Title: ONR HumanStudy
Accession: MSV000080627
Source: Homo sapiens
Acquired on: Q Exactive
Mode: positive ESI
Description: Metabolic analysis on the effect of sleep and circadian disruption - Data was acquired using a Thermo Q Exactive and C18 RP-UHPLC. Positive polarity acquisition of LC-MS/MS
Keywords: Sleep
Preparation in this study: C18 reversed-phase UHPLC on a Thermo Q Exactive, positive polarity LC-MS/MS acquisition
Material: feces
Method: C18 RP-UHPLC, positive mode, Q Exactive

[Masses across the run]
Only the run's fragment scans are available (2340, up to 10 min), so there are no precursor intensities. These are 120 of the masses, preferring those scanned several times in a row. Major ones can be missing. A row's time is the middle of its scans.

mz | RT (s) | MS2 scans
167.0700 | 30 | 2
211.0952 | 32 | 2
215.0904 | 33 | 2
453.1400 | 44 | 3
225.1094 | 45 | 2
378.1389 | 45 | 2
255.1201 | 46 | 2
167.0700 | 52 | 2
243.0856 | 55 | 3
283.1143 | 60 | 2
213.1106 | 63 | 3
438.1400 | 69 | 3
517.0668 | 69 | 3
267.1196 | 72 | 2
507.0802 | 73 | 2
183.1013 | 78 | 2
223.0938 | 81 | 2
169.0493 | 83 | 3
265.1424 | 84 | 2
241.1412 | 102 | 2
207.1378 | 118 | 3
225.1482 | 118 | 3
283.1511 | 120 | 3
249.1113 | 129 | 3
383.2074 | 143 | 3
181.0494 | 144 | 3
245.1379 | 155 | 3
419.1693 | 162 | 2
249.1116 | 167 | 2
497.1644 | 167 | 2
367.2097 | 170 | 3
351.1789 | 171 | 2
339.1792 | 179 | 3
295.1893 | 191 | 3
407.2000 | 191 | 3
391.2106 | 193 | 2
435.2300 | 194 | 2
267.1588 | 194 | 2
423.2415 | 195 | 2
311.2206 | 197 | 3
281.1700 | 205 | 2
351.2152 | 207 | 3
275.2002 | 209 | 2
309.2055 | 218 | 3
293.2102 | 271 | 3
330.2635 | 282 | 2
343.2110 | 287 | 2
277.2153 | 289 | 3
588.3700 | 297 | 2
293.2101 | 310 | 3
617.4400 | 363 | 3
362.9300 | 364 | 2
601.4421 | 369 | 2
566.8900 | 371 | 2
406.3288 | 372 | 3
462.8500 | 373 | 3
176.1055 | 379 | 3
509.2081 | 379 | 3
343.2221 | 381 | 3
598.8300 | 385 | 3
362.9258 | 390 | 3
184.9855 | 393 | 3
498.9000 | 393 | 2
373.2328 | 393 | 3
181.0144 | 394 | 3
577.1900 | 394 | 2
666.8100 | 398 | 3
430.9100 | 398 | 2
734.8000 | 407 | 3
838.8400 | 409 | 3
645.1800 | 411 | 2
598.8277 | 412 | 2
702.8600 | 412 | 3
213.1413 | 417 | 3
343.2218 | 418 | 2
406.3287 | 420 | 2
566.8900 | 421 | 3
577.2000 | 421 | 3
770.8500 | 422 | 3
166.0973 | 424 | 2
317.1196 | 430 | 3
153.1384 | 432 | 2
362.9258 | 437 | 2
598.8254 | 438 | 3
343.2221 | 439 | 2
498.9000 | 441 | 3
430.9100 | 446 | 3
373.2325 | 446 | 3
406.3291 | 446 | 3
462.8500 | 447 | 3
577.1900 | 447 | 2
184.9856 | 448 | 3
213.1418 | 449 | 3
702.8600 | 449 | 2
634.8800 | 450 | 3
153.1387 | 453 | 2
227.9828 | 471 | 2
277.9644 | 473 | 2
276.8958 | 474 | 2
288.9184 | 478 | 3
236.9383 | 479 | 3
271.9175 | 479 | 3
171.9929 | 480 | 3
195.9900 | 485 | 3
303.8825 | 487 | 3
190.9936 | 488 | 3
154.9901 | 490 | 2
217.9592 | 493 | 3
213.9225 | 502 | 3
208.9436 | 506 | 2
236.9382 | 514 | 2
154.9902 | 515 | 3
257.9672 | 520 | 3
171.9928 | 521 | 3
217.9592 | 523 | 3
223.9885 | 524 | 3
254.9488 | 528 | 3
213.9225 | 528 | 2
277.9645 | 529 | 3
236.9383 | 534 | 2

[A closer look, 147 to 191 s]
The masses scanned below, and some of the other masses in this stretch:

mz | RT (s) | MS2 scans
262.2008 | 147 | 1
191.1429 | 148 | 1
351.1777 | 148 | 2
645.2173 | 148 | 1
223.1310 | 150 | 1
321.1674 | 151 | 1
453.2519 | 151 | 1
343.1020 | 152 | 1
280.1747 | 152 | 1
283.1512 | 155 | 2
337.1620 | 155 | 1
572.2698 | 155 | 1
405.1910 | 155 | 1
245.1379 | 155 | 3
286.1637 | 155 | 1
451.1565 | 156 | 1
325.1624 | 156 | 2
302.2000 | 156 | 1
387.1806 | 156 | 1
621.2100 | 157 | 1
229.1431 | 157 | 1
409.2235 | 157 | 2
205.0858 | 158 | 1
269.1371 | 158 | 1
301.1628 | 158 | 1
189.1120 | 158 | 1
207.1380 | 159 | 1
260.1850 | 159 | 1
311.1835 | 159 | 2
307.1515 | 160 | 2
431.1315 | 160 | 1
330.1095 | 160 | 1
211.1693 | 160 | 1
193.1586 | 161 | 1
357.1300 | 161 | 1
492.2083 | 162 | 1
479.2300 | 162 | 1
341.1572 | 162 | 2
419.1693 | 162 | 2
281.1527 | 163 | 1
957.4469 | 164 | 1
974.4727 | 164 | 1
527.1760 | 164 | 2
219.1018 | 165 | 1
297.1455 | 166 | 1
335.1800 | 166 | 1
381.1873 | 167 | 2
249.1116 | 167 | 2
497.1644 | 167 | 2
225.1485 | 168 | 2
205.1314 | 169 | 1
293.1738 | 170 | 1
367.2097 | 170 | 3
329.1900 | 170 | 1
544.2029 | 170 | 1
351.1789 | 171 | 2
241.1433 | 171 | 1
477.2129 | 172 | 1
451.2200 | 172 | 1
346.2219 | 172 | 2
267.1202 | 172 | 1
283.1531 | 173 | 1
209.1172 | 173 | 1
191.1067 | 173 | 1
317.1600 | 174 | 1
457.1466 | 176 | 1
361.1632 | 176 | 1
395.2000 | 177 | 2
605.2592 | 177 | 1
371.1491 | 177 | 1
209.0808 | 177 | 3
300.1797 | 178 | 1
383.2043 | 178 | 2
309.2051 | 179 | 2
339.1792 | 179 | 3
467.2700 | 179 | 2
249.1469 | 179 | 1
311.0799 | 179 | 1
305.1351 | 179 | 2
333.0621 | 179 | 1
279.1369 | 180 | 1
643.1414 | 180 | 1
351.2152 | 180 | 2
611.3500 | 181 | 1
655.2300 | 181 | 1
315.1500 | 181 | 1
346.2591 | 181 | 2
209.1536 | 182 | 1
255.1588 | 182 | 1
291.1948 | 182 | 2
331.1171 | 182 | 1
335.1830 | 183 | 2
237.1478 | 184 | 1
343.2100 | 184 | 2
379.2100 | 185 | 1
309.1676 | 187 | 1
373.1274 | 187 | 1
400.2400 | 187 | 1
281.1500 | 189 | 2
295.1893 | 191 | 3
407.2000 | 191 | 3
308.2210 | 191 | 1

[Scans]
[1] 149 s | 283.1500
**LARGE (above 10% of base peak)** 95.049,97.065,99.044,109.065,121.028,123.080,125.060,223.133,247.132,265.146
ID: No formula scored well. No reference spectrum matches.

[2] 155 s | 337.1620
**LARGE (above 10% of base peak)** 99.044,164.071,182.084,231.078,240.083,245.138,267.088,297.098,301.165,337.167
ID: Best ion formula, uncertain: C18H25O6+. The call may need more than this one scan.
Annotated peaks:
- 337.167: precursor
- 267.088: C13H15O6+ (loss of C5H10)
- 245.138: C12H21O5+ (loss of C6H4O)
- 99.044: C5H7O2+

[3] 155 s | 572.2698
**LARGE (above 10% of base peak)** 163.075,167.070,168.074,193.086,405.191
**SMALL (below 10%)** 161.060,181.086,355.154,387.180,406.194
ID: Tentatively Ssioriside, COc1cc(CC(CO)C(COC2OCC(O)C(O)C2O)Cc2cc(OC)c(O)c(OC)c2)cc(OC)c1O or a related isomer (C27H38O12, [M+NH4]+). Likely class: Lignan glycosides.
Annotated peaks:
- 405.191: C22H29O7+ (loss of C5H13NO5)
- 193.086: C11H13O3+
- 181.086: C10H13O3+
- 167.070: C9H11O3+
- 163.075: C10H11O2+
- 161.060: C10H9O2+

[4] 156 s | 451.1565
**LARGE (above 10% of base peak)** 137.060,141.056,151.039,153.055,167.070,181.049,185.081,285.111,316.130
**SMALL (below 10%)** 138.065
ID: No formula scored well. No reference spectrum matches.

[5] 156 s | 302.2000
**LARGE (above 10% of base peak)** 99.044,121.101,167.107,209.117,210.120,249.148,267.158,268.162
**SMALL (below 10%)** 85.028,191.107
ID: Small ions: 85.028 C4H5O2+. No formula scored well. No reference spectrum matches.

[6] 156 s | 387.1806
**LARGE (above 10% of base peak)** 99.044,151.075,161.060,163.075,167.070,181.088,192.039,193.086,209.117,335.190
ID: The ion is C22H27O6+.
Annotated peaks:
- 209.117: C12H17O3+ (loss of C10H10O3)
- 193.086: C11H13O3+ (loss of C11H14O3)
- 167.070: C9H11O3+
- 163.075: C10H11O2+
- 161.060: C10H9O2+
- 151.075: C9H11O2+
- 99.044: C5H7O2+

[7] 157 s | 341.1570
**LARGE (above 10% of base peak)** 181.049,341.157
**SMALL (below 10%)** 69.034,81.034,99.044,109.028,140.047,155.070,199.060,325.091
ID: Best ion formula, uncertain: C15H26NaO7+. Another ion of the same compound would help confirm this.
Annotated peaks:
- 341.157: precursor
- 181.049: C9H9O4+
- 155.070: C8H11O3+ (loss of C7H15NaO4)
- 109.028: C6H5O2+
- 99.044: C5H7O2+
- 81.034: C5H5O+

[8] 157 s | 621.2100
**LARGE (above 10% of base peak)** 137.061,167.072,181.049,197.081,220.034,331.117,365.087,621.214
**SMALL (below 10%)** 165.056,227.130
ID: Likely formula C28H38O14 ([M+Na]+, ion C28H38NaO14+). A better scan would help confirm this.
Annotated peaks:
- 621.214: precursor
- 197.081: C10H13O4+
- 181.049: C9H9O4+
- 165.056: C9H9O3+

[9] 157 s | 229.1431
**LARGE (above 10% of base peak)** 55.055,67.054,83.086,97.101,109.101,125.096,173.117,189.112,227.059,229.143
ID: Likely formula C12H20O4 ([M+H]+, ion C12H21O4+).
Annotated peaks:
- 229.143: precursor
- 189.112: C9H17O4+ (loss of C3H4)
- 173.117: C9H17O3+ (loss of C3H4O)
- 109.101: C8H13+ (loss of C4H8O4)
- 97.101: C7H13+ (loss of C5H8O4)
- 83.086: C6H11+ (loss of C6H10O4)
- 67.054: C5H7+ (loss of C7H14O4)
- 55.055: C4H7+ (loss of C8H14O4)
Structure candidates for C12H20O4 [M+H]+, most likely first:
- 1,5-dioxacyclotetradecane-6,14-dione, O=C1CCCCCCCC(=O)OCCCO1 0.20
- 2-methyl-1,4-dioxacyclotridecane-5,13-dione, CC1COC(=O)CCCCCCCC(=O)O1 0.12
- other 0.68

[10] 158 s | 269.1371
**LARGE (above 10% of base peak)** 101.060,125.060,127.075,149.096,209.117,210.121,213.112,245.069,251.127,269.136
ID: Best ion formula, uncertain: C14H21O5+.
Annotated peaks:
- 269.136: precursor
- 251.127: C14H19O4+ (loss of H2O)
- 213.112: C11H17O4+ (loss of C3H4O)
- 209.117: C12H17O3+ (loss of C2H4O2)
- 127.075: C7H11O2+ (loss of C7H10O3)
- 125.060: C7H9O2+ (loss of C7H12O3)
- 101.060: C5H9O2+ (loss of C9H12O3)

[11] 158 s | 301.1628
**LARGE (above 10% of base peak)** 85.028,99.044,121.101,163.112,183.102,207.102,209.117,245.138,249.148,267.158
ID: The ion is C15H25O6+. A better scan would help confirm this.
Annotated peaks:
- 245.138: C12H21O5+ (loss of C3H4O)
- 209.117: C12H17O3+ (loss of C3H8O3)
- 207.102: C12H15O3+
- 183.102: C10H15O3+ (loss of C5H10O3)
- 163.112: C11H15O+ (loss of C4H10O5)
- 99.044: C5H7O2+
- 85.028: C4H5O2+

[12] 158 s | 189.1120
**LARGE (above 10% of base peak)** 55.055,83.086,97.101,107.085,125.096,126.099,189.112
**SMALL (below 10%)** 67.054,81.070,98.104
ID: The ion is C9H17O4+. Likely class: Fatty Acyls.
Annotated peaks:
- 189.112: precursor
- 107.085: C8H11+
- 97.101: C7H13+ (loss of C2H4O4)
- 83.086: C6H11+ (loss of C3H6O4)
- 81.070: C6H9+ (loss of C3H8O4)
- 67.054: C5H7+ (loss of C4H10O4)
- 55.055: C4H7+ (loss of C5H10O4)

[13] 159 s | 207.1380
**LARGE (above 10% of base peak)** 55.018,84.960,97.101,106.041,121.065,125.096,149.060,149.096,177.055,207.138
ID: Likely formula C13H18O2 ([M+H]+, ion C13H19O2+).
Annotated peaks:
- 207.138: precursor
- 149.060: C9H9O2+ (loss of C4H10)
- 121.065: C8H9O+ (loss of C5H10O)
- 97.101: C7H13+ (loss of C6H6O2)
- 55.018: C3H3O+ (loss of C10H16O)
Structure candidates for C13H18O2 [M+H]+, most likely first:
- CC1=CCC2(O1)C(C)=CC(=O)CC2(C)C 0.09
- 3,5,5-trimethyl-4-[(E)-3-oxobut-1-enyl]cyclohex-2-en-1-one, CC(=O)C=CC1C(C)=CC(=O)CC1(C)C 0.07
- 4-Oxo-b-ionone, CC(=O)C=CC1=C(C)C(=O)CCC1(C)C 0.04
- other 0.80

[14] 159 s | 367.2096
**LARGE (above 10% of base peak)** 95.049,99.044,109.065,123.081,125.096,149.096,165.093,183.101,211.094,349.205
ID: No formula scored well. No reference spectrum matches.

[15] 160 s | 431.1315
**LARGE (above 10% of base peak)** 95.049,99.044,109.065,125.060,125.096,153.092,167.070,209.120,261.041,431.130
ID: No formula scored well. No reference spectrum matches.

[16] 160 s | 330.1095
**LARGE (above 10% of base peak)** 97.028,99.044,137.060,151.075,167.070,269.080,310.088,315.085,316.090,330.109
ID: Tentative formulas, best first: C14H21NO6P+, score 0.23. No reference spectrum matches.

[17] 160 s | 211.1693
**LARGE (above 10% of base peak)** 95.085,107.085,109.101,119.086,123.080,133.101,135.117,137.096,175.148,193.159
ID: Likely formula C13H22O2 ([M+H]+, ion C13H23O2+).
Annotated peaks:
- 193.159: C13H21O+ (loss of H2O)
- 175.148: C13H19+ (loss of 2 H2O)
- 137.096: C9H13O+ (loss of C4H10O)
- 135.117: C10H15+ (loss of C3H8O2)
- 133.101: C10H13+
- 109.101: C8H13+ (loss of C5H10O2)
- 107.085: C8H11+ (loss of C5H12O2)
- 95.085: C7H11+ (loss of C6H12O2)

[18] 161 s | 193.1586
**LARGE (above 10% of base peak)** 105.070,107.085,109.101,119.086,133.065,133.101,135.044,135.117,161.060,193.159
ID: Appears at about the same time as scan 17, and together they fit one molecule, C13H22O2, as [M+H]+ there and [M+H-H2O]+ here. The ion is then C13H21O+.
Annotated peaks:
- 193.159: precursor
- 135.117: C10H15+ (loss of C3H6O)
- 133.101: C10H13+ (loss of C3H8O)
- 119.086: C9H11+ (loss of C4H10O)
- 109.101: C8H13+ (loss of C5H8O)
- 107.085: C8H11+ (loss of C5H10O)
- 105.070: C8H9+ (loss of C5H12O)

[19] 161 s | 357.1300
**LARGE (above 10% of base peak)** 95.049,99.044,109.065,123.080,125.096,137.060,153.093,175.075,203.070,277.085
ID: Likely formula C20H20O6 ([M+H]+, ion C20H21O6+). A better scan would help confirm this.
Annotated peaks:
- 277.085: C18H13O3+
- 203.070: C12H11O3+ (loss of C8H10O3)
- 175.075: C11H11O2+ (loss of C9H10O4)
- 137.060: C8H9O2+
- 109.065: C7H9O+
- 99.044: C5H7O2+
- 95.049: C6H7O+

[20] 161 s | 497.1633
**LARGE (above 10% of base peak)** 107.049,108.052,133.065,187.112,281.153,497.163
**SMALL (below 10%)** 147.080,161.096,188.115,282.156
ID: Likely formula C21H30O12 ([M+Na]+, ion C21H30NaO12+). A better scan would help confirm this.
Annotated peaks:
- 497.163: precursor
- 187.112: C13H15O+
- 161.096: C11H13O+
- 147.080: C10H11O+
- 133.065: C9H9O+
- 107.049: C7H7O+

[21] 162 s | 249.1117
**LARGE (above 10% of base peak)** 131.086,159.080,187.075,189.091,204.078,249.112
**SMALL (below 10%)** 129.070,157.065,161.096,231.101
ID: The ion is C14H17O4+.
Annotated peaks:
- 249.112: precursor
- 231.101: C14H15O3+ (loss of H2O)
- 189.091: C12H13O2+ (loss of C2H4O2)
- 187.075: C12H11O2+ (loss of C2H6O2)
- 161.096: C11H13O+ (loss of C3H4O3)
- 159.080: C11H11O+ (loss of C3H6O3)
- 157.065: C11H9O+ (loss of C3H8O3)
- 131.086: C10H11+ (loss of C4H6O4)
- 129.070: C10H9+ (loss of C4H8O4)

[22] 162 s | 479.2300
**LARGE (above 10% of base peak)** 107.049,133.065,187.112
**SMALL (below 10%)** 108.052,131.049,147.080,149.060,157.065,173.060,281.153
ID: Tentatively OCC1OC(OC(CCc2ccc(O)cc2)CC(O)CCc2ccc(O)cc2)C(O)C(O)C1O or a related isomer (C25H34O9, [M+H]+).
Annotated peaks:
- 281.153: C19H21O2+ (loss of C6H14O7)
- 187.112: C13H15O+
- 173.060: C11H9O2+
- 157.065: C11H9O+
- 149.060: C9H9O2+
- 147.080: C10H11O+
- 133.065: C9H9O+
- 131.049: C9H7O+
- 107.049: C7H7O+

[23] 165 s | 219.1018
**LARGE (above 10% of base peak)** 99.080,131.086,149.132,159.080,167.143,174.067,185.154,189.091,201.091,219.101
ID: The ion is C13H15O3+.
Annotated peaks:
- 219.101: precursor
- 201.091: C13H13O2+ (loss of H2O)
- 189.091: C12H13O2+ (loss of CH2O)
- 159.080: C11H11O+ (loss of C2H4O2)
- 131.086: C10H11+ (loss of C3H4O3)
- 99.080: C6H11O+ (loss of C7H4O2)
Structure candidates for C13H16O4 [M+H-H2O]+, most likely first:
- CC(=O)c1ccc2c(c1)C(O)C(C(C)(C)O)O2 0.22
- other 0.78

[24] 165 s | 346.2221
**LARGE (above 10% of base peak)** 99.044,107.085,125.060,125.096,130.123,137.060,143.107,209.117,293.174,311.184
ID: The ion is C17H32NO6+.
Annotated peaks:
- 311.184: C17H27O5+ (loss of H2O + NH3)
- 293.174: C17H25O4+ (loss of 2 H2O + NH3)
- 143.107: C8H15O2+
- 137.060: C8H9O2+
- 125.060: C7H9O2+
- 107.085: C8H11+
- 99.044: C5H7O2+

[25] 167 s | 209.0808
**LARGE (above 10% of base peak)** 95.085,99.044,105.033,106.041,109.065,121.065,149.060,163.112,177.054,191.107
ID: The ion is C11H13O4+.
Annotated peaks:
- 177.054: C10H9O3+ (loss of CH4O)
- 149.060: C9H9O2+ (loss of C2H4O2)
- 121.065: C8H9O+ (loss of C3H4O3)
- 109.065: C7H9O+ (loss of C4H4O3)
- 105.033: C7H5O+ (loss of C4H8O3)
- 99.044: C5H7O2+ (loss of C6H6O2)
- 95.085: C7H11+ (loss of C4H2O4)

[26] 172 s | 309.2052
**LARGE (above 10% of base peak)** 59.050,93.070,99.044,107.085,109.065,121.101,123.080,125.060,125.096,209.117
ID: The ion is C18H29O4+.
Annotated peaks:
- 209.117: C12H17O3+ (loss of C6H12O)
- 125.060: C7H9O2+ (loss of C11H20O2)
- 109.065: C7H9O+
- 107.085: C8H11+
- 99.044: C5H7O2+
- 93.070: C7H9+
- 59.050: C3H7O+

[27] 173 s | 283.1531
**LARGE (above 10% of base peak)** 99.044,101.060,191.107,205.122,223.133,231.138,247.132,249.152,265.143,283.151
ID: Best ion formula, uncertain: C15H23O5+.
Annotated peaks:
- 283.151: precursor
- 265.143: C15H21O4+ (loss of H2O)
- 247.132: C15H19O3+ (loss of 2 H2O)
- 223.133: C13H19O3+ (loss of C2H4O2)
- 205.122: C13H17O2+ (loss of C2H6O3)
- 191.107: C12H15O2+ (loss of C3H8O3)
- 101.060: C5H9O2+ (loss of C10H14O3)
- 99.044: C5H7O2+ (loss of C10H16O3)

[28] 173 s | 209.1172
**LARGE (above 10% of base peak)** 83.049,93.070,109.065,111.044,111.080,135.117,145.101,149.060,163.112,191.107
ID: The ion is C12H17O3+.
Annotated peaks:
- 191.107: C12H15O2+ (loss of H2O)
- 163.112: C11H15O+ (loss of CH2O2)
- 149.060: C9H9O2+ (loss of C3H8O)
- 145.101: C11H13+ (loss of CH2O2 + H2O)
- 135.117: C10H15+ (loss of C2H2O3)
- 111.080: C7H11O+ (loss of C5H6O2)
- 111.044: C6H7O2+ (loss of C6H10O)
- 109.065: C7H9O+ (loss of C5H8O2)
- 93.070: C7H9+ (loss of C5H8O3)
- 83.049: C5H7O+ (loss of C7H10O2)

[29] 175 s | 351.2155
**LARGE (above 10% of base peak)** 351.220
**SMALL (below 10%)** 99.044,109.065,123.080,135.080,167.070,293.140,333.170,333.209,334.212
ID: Best ion formula, uncertain: C20H31O5+.
Annotated peaks:
- 351.220: precursor
- 333.209: C20H29O4+ (loss of H2O)
- 293.140: C16H21O5+ (loss of C4H10)
- 167.070: C9H11O3+ (loss of C11H20O2)
- 109.065: C7H9O+
- 99.044: C5H7O2+

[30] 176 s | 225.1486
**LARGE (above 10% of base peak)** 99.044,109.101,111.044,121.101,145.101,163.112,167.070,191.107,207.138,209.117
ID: Likely formula C13H20O3 ([M+H]+, ion C13H21O3+).
Annotated peaks:
- 209.117: C12H17O3+ (loss of CH4)
- 207.138: C13H19O2+ (loss of H2O)
- 191.107: C12H15O2+
- 167.070: C9H11O3+ (loss of C4H10)
- 163.112: C11H15O+ (loss of C2H6O2)
- 145.101: C11H13+
- 111.044: C6H7O2+ (loss of C7H14O)
- 109.101: C8H13+ (loss of C5H8O3)
- 99.044: C5H7O2+ (loss of C8H14O)

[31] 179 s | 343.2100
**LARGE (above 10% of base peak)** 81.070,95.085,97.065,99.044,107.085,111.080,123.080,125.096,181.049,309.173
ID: Likely formula C18H30O6 ([M+H]+, ion C18H31O6+). A better scan would help confirm this.
Annotated peaks:
- 181.049: C9H9O4+
- 111.080: C7H11O+
- 107.085: C8H11+
- 99.044: C5H7O2+
- 97.065: C6H9O+
- 95.085: C7H11+
- 81.070: C6H9+

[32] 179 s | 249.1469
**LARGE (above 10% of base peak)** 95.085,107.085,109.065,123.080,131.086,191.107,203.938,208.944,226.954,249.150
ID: The ion is C15H21O3+.

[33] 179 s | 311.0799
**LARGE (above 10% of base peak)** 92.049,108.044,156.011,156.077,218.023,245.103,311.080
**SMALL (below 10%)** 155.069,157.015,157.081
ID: [M+H]+, C12H14N4O4S, COc1cc(NS(=O)(=O)c2ccc(N)cc2)nc(OC)n1, Sulfadimethoxine [level 2] Could also be Sulfadoxine (COc1ncnc(NS(=O)(=O)c2ccc(N)cc2)c1OC). Class: Benzenoids / Benzene and substituted derivatives.
Annotated peaks:
- 311.080: precursor
- 245.103: C12H13N4O2+ (loss of H2O2S)
- 218.023: C6H8N3O4S+ (loss of C6H7N)
- 156.077: C6H10N3O2+ (loss of C6H5NO2S)
- 156.011: C6H6NO2S+ (loss of C6H9N3O2)
- 108.044: C6H6NO+
- 92.049: C6H6N+

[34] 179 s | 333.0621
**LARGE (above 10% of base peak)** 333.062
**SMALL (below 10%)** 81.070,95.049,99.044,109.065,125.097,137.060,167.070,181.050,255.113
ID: Comes out with scan 33, and together they fit one molecule, C12H14N4O4S, as [M+H]+ there and [M+Na]+ here. The ion is then C12H14N4NaO4S+.
Annotated peaks:
- 333.062: precursor
- 167.070: C9H11O3+ (loss of C3H3N4NaOS)
- 137.060: C8H9O2+ (loss of C4H5N4NaO2S)
- 109.065: C7H9O+
- 99.044: C5H7O2+
- 95.049: C6H7O+
- 81.070: C6H9+

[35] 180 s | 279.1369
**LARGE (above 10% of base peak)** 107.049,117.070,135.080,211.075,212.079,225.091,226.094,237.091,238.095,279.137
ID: Likely formula C19H18O2 ([M+H]+, ion C19H19O2+).
Annotated peaks:
- 279.137: precursor
- 237.091: C16H13O2+ (loss of C3H6)
- 225.091: C15H13O2+ (loss of C4H6)
- 211.075: C14H11O2+ (loss of C5H8)
- 117.070: C9H9+ (loss of C10H10O2)
- 107.049: C7H7O+ (loss of C12H12O)

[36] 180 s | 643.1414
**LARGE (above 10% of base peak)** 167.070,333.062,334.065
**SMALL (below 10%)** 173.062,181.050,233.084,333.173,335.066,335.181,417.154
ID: [2M+Na]+ of C12H14N4O4S; best candidate, uncertain: Sulfadimethoxine, COc1cc(NS(=O)(=O)c2ccc(N)cc2)nc(OC)n1. Another ion of the same compound would help confirm this.

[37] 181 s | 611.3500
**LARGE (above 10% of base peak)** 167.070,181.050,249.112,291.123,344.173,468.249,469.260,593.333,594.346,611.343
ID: No formula scored well. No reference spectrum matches.

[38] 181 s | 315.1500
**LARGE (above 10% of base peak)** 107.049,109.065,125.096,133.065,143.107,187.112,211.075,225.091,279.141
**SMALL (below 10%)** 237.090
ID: Tentative formulas, best first: C19H24O2P+, score 0.29. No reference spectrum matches.

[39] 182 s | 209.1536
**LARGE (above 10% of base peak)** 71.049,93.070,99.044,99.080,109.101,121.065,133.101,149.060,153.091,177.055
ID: Likely formula C13H20O2 ([M+H]+, ion C13H21O2+).
Annotated peaks:
- 153.091: C9H13O2+ (loss of C4H8)
- 133.101: C10H13+ (loss of C3H8O2)
- 121.065: C8H9O+ (loss of C5H12O)
- 109.101: C8H13+ (loss of C5H8O2)
- 99.080: C6H11O+ (loss of C7H10O)
- 99.044: C5H7O2+ (loss of C8H14)
- 93.070: C7H9+ (loss of C6H12O2)
- 71.049: C4H7O+ (loss of C9H14O)

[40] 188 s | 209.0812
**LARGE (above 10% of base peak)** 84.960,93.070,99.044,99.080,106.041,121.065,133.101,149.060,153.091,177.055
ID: The ion is C11H13O4+.
Annotated peaks:
- 177.055: C10H9O3+ (loss of CH4O)
- 153.091: C9H13O2+ (loss of C2O2)
- 149.060: C9H9O2+ (loss of C2H4O2)
- 121.065: C8H9O+ (loss of C3H4O3)
- 99.044: C5H7O2+ (loss of C6H6O2)
- 93.070: C7H9+ (loss of C4H4O4)

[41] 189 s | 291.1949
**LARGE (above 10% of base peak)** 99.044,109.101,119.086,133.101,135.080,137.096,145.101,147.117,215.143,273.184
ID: The ion is C18H27O3+.
Annotated peaks:
- 273.184: C18H25O2+ (loss of H2O)
- 215.143: C15H19O+ (loss of C3H8O2)
- 147.117: C11H15+ (loss of C7H12O3)
- 145.101: C11H13+ (loss of C7H14O3)
- 137.096: C9H13O+ (loss of C9H14O2)
- 133.101: C10H13+ (loss of C8H14O3)
- 119.086: C9H11+ (loss of C9H16O3)
- 109.101: C8H13+ (loss of C10H14O3)
- 99.044: C5H7O2+ (loss of C13H20O)

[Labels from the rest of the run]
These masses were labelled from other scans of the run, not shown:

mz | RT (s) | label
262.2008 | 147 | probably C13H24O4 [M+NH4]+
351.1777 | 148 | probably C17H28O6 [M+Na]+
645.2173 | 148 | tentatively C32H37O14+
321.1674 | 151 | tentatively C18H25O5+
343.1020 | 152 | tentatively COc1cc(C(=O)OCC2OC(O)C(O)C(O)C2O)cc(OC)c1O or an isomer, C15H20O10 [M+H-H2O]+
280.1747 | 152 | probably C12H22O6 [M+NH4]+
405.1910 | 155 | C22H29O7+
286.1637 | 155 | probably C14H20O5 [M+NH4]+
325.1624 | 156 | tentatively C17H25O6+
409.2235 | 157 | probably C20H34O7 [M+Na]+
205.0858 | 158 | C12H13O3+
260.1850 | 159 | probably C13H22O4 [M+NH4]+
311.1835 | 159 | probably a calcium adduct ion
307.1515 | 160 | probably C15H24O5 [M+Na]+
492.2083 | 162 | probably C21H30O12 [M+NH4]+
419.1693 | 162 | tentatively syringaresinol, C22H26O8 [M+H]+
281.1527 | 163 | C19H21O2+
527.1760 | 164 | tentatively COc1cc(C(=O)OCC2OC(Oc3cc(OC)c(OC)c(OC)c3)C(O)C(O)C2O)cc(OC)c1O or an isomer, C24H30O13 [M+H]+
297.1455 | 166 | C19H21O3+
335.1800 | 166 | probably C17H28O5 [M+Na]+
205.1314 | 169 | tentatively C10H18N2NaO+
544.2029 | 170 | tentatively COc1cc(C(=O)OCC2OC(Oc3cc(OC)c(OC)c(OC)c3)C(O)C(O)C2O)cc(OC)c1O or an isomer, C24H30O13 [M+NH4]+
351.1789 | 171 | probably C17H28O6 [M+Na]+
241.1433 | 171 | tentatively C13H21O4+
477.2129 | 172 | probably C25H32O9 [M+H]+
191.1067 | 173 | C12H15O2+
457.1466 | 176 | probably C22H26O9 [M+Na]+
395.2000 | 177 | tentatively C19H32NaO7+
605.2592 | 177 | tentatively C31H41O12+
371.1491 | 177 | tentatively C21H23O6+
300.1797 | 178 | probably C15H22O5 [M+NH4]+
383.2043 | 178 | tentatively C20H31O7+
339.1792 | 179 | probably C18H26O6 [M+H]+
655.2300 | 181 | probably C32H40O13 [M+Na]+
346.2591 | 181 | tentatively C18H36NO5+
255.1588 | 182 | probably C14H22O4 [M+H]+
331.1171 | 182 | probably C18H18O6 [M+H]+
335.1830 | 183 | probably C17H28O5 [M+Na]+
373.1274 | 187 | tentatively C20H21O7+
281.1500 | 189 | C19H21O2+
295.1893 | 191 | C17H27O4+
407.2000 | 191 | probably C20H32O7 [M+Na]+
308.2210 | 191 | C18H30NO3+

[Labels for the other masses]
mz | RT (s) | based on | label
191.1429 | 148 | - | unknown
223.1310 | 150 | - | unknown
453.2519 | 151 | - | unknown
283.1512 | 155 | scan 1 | unknown
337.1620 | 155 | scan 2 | tentatively C18H25O6+
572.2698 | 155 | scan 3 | tentatively Ssioriside or an isomer, C27H38O12 [M+NH4]+
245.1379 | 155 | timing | probably [M+H-H2O]+ of the molecule that gives 280.1747 (C12H22O6)
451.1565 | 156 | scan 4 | unknown
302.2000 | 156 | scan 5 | unknown
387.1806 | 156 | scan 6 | C22H27O6+
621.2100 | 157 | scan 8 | probably C28H38O14 [M+Na]+
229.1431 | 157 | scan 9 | probably C12H20O4 [M+H]+
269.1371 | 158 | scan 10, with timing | probably [M+H]+ of the molecule that gives 286.1637 (C14H20O5)
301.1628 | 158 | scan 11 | probably C15H25O6+
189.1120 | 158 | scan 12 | C9H17O4+
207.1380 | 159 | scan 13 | probably C13H18O2 [M+H]+
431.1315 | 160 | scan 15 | unknown
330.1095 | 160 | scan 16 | unknown
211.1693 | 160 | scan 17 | probably C13H22O2 [M+H]+
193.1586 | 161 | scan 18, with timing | probably [M+H-H2O]+ of the molecule that gives 211.1693 (C13H22O2)
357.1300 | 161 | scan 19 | probably C20H20O6 [M+H]+
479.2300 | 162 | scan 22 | tentatively OCC1OC(OC(CCc2ccc(O)cc2)CC(O)CCc2ccc(O)cc2)C(O)C(O)C1O or an isomer, C25H34O9 [M+H]+
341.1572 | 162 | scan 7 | tentatively C15H26NaO7+
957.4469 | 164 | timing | probably [2M+H]+ of the molecule that gives 479.2300 (C25H34O9)
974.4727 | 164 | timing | probably [2M+NH4]+ of the molecule that gives 479.2300 (C25H34O9)
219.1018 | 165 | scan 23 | C13H15O3+
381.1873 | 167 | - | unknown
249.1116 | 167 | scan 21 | C14H17O4+
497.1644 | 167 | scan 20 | probably C21H30O12 [M+Na]+
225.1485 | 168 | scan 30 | probably C13H20O3 [M+H]+
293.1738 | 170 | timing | probably [M+H-2H2O]+ of the molecule that gives 351.1789 (C17H28O6)
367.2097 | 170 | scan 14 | unknown
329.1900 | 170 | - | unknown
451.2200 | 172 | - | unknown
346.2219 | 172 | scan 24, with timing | probably [M+NH4]+ of the molecule that gives 351.1789 (C17H28O6)
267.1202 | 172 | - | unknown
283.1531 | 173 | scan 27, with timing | probably [M+H]+ of the molecule that gives 300.1797 (C15H22O5)
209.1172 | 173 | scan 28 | C12H17O3+
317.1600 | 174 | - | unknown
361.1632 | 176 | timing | probably [M+Na]+ of the molecule that gives 339.1792 (C18H26O6)
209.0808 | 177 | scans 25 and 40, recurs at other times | C11H13O4+ (perhaps background, or a peak's tail)
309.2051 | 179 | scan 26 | C18H29O4+
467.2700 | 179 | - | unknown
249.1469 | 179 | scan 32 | probably C15H21O3+
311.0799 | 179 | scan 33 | putatively Sulfadimethoxine or an isomer, C12H14N4O4S [M+H]+, often an added standard
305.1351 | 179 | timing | probably [M+Na]+ of the molecule that gives 300.1797 (C15H22O5)
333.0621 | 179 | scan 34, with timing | probably [M+Na]+ of the molecule that gives 311.0799 (putatively Sulfadimethoxine or an isomer), often an added standard
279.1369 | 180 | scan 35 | probably C19H18O2 [M+H]+
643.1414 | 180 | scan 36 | tentatively Sulfadimethoxine, C12H14N4O4S [2M+Na]+, often an added standard
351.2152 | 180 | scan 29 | tentatively C20H31O5+
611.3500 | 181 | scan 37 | unknown
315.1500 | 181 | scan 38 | unknown
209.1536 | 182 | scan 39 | probably C13H20O2 [M+H]+
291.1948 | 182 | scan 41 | C18H27O3+
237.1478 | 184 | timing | probably [M+H-H2O]+ of the molecule that gives 255.1588 (C14H22O4)
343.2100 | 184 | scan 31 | probably C18H30O6 [M+H]+
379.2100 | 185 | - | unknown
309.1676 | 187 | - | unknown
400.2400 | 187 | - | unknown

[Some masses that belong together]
- At 152 s, 2 masses probably come from one molecule, C12H22O6: 280.1747 [M+NH4]+ and 245.1379 [M+H-H2O]+.
- At 155 s, 2 masses probably come from one molecule, C14H20O5: 286.1637 [M+NH4]+ and 269.1371 [M+H]+.
- At 160 s, 2 masses probably come from one molecule, C13H22O2: 211.1693 [M+H]+ and 193.1586 [M+H-H2O]+.
- At 162 s, 3 masses probably come from one molecule, tentatively OCC1OC(OC(CCc2ccc(O)cc2)CC(O)CCc2ccc(O)cc2)C(O)C(O)C1O or an isomer (C25H34O9): 479.2300 [M+H]+, 957.4469 [2M+H]+ and 974.4727 [2M+NH4]+.
- At 171 s, 3 masses probably come from one molecule, C17H28O6: 351.1789 [M+Na]+, 346.2219 [M+NH4]+ and 293.1738 [M+H-2H2O]+.
- At 178 s, 3 masses probably come from one molecule, C15H22O5: 300.1797 [M+NH4]+, 283.1531 [M+H]+ and 305.1351 [M+Na]+.
- At 179 s, 2 masses probably come from one molecule, C18H26O6: 339.1792 [M+H]+ and 361.1632 [M+Na]+.
- At 179 s, 2 masses probably come from one molecule, putatively Sulfadimethoxine or an isomer (C12H14N4O4S), often an added standard: 311.0799 [M+H]+ and 333.0621 [M+Na]+.
- At 182 s, 2 masses probably come from one molecule, C14H22O4: 255.1588 [M+H]+ and 237.1478 [M+H-H2O]+.